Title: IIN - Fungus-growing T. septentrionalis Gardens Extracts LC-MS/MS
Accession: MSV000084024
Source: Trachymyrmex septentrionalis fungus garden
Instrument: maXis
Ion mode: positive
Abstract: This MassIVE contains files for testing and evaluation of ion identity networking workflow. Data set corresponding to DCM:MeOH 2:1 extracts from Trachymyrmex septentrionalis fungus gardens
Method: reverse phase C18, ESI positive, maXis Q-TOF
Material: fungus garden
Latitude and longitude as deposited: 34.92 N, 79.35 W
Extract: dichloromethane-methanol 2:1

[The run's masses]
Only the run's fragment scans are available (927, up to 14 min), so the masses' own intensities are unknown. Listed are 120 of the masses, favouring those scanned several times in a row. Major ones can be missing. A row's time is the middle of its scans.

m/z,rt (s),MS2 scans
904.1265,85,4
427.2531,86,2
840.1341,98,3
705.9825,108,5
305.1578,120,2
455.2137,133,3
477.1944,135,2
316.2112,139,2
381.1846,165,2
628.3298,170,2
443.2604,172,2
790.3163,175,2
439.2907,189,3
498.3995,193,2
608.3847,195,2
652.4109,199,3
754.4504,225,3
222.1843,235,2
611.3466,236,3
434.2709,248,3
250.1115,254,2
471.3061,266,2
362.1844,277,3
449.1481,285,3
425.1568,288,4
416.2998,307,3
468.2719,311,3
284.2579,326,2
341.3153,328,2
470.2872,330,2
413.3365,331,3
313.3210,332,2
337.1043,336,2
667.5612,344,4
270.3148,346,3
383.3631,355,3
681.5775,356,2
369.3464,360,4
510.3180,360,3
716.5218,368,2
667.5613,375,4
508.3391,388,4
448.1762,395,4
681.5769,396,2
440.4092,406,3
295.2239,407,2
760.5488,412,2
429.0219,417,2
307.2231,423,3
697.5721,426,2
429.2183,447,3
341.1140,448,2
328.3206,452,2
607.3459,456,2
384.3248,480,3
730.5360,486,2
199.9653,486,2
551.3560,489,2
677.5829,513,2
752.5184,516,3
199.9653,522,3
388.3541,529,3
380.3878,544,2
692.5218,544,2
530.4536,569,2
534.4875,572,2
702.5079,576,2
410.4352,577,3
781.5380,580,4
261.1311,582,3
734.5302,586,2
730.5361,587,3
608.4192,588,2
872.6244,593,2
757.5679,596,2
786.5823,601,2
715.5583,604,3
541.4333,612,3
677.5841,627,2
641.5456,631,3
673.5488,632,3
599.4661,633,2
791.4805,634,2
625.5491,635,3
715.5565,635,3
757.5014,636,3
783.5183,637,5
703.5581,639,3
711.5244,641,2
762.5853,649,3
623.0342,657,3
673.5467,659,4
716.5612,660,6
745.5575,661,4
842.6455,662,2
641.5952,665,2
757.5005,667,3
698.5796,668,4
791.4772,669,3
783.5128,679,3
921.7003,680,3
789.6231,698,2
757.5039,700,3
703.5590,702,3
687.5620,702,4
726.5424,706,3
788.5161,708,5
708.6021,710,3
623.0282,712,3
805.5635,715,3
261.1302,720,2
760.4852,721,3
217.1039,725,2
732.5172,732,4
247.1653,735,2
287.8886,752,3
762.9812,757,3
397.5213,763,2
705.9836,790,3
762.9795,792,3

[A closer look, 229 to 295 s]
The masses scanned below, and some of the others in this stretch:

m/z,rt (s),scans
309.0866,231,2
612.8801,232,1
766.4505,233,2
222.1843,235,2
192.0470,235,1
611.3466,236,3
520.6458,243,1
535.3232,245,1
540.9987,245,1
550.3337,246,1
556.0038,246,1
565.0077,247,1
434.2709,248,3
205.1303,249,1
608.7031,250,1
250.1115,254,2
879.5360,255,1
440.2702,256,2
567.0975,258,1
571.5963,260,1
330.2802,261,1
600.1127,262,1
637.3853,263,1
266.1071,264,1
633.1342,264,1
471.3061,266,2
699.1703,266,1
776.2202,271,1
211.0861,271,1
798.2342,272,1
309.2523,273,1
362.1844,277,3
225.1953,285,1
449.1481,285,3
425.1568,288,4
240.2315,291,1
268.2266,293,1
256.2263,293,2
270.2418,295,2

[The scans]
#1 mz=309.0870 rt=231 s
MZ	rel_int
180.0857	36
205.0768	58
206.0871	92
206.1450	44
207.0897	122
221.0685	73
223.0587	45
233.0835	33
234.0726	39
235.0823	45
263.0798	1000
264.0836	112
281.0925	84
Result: [M+H]+ of C17H12N2O4, probably Flazin, O=C(O)c1cc2c([nH]c3ccccc32)c(-c2ccc(CO)o2)n1. Likely class: Harmala alkaloids.
Peak assignments: m/z 205.0768 C14H9N2+; m/z 263.0798 C16H11N2O2+ (loss of CH2O2); m/z 281.0925 C16H13N2O3+ (loss of CO)
Structure candidates for C17H12N2O4 [M+H]+, most likely first: 0.79 Flazin, O=C(O)c1cc2c([nH]c3ccccc32)c(-c2ccc(CO)o2)n1; 0.21 none of these

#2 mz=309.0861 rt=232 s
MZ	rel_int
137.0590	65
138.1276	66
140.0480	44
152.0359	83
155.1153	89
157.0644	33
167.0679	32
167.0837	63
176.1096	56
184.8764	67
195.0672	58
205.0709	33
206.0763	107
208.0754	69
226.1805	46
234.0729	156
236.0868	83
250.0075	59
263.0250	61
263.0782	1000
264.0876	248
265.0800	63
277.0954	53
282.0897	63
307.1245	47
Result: Ion formula probably C17H13N2O4+.

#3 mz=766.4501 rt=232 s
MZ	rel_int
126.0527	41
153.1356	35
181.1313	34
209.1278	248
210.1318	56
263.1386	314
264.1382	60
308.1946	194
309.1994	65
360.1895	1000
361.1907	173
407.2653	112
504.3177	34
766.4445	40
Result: C40H60N7O8+; most likely C40H59N7O8 as [M+H]+. No structure assigned.
Peak assignments: m/z 209.1278 C11H17N2O2+; m/z 263.1386 C14H19N2O3+; m/z 264.1382 C18H18NO+; m/z 766.4445 precursor

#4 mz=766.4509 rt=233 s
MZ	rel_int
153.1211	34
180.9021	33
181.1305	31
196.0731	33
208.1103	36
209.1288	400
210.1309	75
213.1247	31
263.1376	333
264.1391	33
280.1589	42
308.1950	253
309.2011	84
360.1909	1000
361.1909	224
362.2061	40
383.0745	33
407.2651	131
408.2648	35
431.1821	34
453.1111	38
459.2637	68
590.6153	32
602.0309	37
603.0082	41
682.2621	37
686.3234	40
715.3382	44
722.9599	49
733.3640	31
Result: C40H60N7O8+; most likely C40H59N7O8 as [M+H]+. No structure assigned.
Peak assignments: m/z 209.1288 C11H17N2O2+; m/z 263.1376 C14H19N2O3+; m/z 280.1589 C9H22N5O5+; m/z 361.1909 C23H25N2O2+

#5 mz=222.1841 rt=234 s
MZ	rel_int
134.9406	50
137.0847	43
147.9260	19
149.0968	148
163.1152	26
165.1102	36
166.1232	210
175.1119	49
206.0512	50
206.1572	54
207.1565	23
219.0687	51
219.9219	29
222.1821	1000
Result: Tentative formulas, best first: C14H24NO+, score 0.32. Low-mass fragments fit 149.0968 C10H13O+.

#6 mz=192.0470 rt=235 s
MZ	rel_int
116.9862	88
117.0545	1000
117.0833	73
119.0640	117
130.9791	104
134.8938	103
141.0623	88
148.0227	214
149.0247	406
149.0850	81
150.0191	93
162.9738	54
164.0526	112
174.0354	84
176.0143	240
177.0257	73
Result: Neutral losses: CO to 164.0526.

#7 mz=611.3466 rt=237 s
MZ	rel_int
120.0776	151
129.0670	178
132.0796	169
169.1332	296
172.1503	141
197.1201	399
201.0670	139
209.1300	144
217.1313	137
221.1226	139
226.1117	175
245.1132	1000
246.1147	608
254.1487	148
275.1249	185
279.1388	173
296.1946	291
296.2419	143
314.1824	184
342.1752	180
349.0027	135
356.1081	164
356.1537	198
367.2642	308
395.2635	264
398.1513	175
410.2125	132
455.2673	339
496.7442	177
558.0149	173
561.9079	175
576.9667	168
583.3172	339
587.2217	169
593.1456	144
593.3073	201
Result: Neutral losses: C2H4 to 583.3172.

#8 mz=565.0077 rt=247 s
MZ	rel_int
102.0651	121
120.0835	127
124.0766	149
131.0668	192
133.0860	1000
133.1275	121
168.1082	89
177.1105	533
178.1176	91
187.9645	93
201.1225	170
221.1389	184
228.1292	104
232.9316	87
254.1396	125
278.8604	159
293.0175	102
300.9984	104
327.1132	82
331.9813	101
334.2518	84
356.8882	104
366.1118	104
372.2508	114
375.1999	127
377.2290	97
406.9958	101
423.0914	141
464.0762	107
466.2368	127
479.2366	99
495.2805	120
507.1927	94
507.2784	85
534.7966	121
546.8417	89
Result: Low-mass fragments fit 124.0766 C7H10NO+, 102.0651 C3H8N3O+.

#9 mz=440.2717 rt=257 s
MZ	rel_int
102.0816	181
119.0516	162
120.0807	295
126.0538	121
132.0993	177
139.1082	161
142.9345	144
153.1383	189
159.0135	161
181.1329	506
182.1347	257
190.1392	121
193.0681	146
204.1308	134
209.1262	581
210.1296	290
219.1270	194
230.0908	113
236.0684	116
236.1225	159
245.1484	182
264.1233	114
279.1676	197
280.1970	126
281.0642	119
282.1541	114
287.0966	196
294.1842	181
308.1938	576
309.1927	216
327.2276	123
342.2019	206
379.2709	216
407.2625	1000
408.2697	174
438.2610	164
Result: Low-mass fragments fit 153.1383 C9H17N2+, 120.0807 C8H10N+.

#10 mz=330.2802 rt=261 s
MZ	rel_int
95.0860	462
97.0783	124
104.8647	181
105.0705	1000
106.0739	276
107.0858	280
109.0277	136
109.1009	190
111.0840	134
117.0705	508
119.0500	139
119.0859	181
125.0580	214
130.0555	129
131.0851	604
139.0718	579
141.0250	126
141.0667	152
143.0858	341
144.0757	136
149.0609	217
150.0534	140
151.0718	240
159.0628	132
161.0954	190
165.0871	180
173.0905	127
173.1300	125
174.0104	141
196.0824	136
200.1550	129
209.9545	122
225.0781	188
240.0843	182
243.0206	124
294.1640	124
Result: Low-mass fragments fit 143.0858 C11H11+, 131.0851 C10H11+, 119.0859 C9H11+, 117.0705 C9H9+, 109.1009 C8H13+, 107.0858 C8H11+, 105.0705 C8H9+, 95.0860 C7H11+.

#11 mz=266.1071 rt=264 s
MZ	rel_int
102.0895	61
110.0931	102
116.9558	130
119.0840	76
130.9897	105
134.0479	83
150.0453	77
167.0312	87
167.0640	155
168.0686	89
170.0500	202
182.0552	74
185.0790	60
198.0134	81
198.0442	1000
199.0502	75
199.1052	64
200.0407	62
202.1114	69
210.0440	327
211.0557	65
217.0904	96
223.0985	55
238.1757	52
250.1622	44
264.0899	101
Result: Neutral losses: C4H8 to 210.0440, C5H8 to 198.0442.

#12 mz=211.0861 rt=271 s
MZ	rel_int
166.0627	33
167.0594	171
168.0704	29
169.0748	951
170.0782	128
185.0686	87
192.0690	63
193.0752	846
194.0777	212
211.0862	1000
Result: C13H10N2O, seen as [M+H]+. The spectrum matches 1-acetyl beta carboline, CC(=O)c1nccc2c1[nH]c1ccccc12 (MSI level 2). Belongs to Harmala alkaloids.
Peak assignments: m/z 167.0594 C11H7N2+ (loss of C2H4O); m/z 169.0748 C11H9N2+ (loss of C2H2O); m/z 193.0752 C13H9N2+ (loss of H2O); m/z 211.0862 precursor

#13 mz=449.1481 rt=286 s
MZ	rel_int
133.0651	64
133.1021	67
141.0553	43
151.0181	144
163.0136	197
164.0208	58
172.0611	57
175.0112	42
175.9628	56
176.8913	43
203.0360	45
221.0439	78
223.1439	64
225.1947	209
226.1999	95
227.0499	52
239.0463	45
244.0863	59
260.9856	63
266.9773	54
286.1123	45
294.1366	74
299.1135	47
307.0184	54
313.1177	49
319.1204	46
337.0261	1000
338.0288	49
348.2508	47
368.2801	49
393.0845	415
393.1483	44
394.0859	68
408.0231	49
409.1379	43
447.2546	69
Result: Tentative formulas, best first: C20H25N4O6S+, score 0.13. Neutral losses: C4H8 to 393.0845. Low-mass fragments fit 133.1021 C10H13+.

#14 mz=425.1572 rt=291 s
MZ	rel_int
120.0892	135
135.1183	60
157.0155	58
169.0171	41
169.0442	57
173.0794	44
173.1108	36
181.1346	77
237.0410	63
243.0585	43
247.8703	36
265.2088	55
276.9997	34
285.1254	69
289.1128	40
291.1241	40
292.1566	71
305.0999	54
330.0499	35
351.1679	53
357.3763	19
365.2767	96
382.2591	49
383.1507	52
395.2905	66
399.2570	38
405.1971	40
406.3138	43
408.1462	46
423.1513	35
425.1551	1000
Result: Ion formula probably C22H26NaO7+. Another ion of the same compound would help confirm this.

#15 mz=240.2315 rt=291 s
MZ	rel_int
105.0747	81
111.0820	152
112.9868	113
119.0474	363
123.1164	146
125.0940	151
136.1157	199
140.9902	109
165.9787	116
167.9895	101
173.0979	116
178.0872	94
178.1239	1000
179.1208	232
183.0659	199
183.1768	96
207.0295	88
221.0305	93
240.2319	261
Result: Ion formula probably C15H30NO+. May be an in-source fragment. Much of the strong signal is not assigned to this ion.

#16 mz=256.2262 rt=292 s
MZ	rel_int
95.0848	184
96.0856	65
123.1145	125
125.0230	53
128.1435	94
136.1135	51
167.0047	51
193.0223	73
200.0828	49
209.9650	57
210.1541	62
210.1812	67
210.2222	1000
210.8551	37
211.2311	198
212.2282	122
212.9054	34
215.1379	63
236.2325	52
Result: C15H30NO2+; most likely C15H29NO2 as [M+H]+. No structure assigned.
Peak assignments: m/z 95.0848 C7H11+; m/z 128.1435 C8H18N+; m/z 210.2222 C14H28N+ (loss of CH2O2)

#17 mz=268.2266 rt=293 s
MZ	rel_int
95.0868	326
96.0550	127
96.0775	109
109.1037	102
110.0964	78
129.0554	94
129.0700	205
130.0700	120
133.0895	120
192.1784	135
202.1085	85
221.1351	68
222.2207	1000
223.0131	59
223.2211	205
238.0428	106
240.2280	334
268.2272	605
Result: Composition C16H30NO2+; not identified further.
Peak assignments: m/z 95.0868 C7H11+; m/z 110.0964 C7H12N+; m/z 129.0700 C10H9+; m/z 222.2207 C15H28N+ (loss of CH2O2); m/z 268.2272 precursor

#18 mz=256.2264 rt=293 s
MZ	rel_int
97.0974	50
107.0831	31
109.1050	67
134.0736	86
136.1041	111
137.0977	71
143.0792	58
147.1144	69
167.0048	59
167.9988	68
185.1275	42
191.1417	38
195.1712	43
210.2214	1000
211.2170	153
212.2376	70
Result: C15H30NO2+; most likely C15H29NO2 as [M+H]+. No structure assigned. Likely class: Carboxylic acids and derivatives.
Peak assignments: m/z 210.2214 C14H28N+ (loss of CH2O2); m/z 212.2376 C14H30N+ (loss of CO2)

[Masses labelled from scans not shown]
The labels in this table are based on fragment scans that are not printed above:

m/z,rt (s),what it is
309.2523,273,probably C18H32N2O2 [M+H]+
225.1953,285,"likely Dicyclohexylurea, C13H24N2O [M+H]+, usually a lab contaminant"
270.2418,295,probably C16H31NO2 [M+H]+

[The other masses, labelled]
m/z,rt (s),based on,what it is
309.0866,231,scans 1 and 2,"likely Flazin, C17H12N2O4 [M+H]+"
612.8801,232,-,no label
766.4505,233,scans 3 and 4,probably C40H59N7O8 [M+H]+
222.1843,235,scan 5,no label
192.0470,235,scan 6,no label
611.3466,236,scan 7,no label
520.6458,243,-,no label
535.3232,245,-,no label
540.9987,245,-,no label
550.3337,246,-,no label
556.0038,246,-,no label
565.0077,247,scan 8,no label
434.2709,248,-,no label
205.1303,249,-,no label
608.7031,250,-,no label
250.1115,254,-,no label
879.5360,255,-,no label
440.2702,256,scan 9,no label
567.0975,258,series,"likely a PEG-type polymer or detergent, in a series 44.026 Da apart in neutral mass"
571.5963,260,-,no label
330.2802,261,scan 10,no label
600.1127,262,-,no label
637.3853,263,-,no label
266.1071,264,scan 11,no label
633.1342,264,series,"likely a PEG-type polymer or detergent, in a series 44.026 Da apart in neutral mass"
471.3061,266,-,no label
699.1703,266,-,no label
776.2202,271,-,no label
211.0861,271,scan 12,"putatively 1-acetyl beta carboline, C13H10N2O [M+H]+"
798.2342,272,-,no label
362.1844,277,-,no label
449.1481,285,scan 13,no label
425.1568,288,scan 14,tentatively C22H26NaO7+
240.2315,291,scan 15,tentatively C15H30NO+ (the spectrum may be mixed)
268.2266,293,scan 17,C16H30NO2+
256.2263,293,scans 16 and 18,probably C15H29NO2 [M+H]+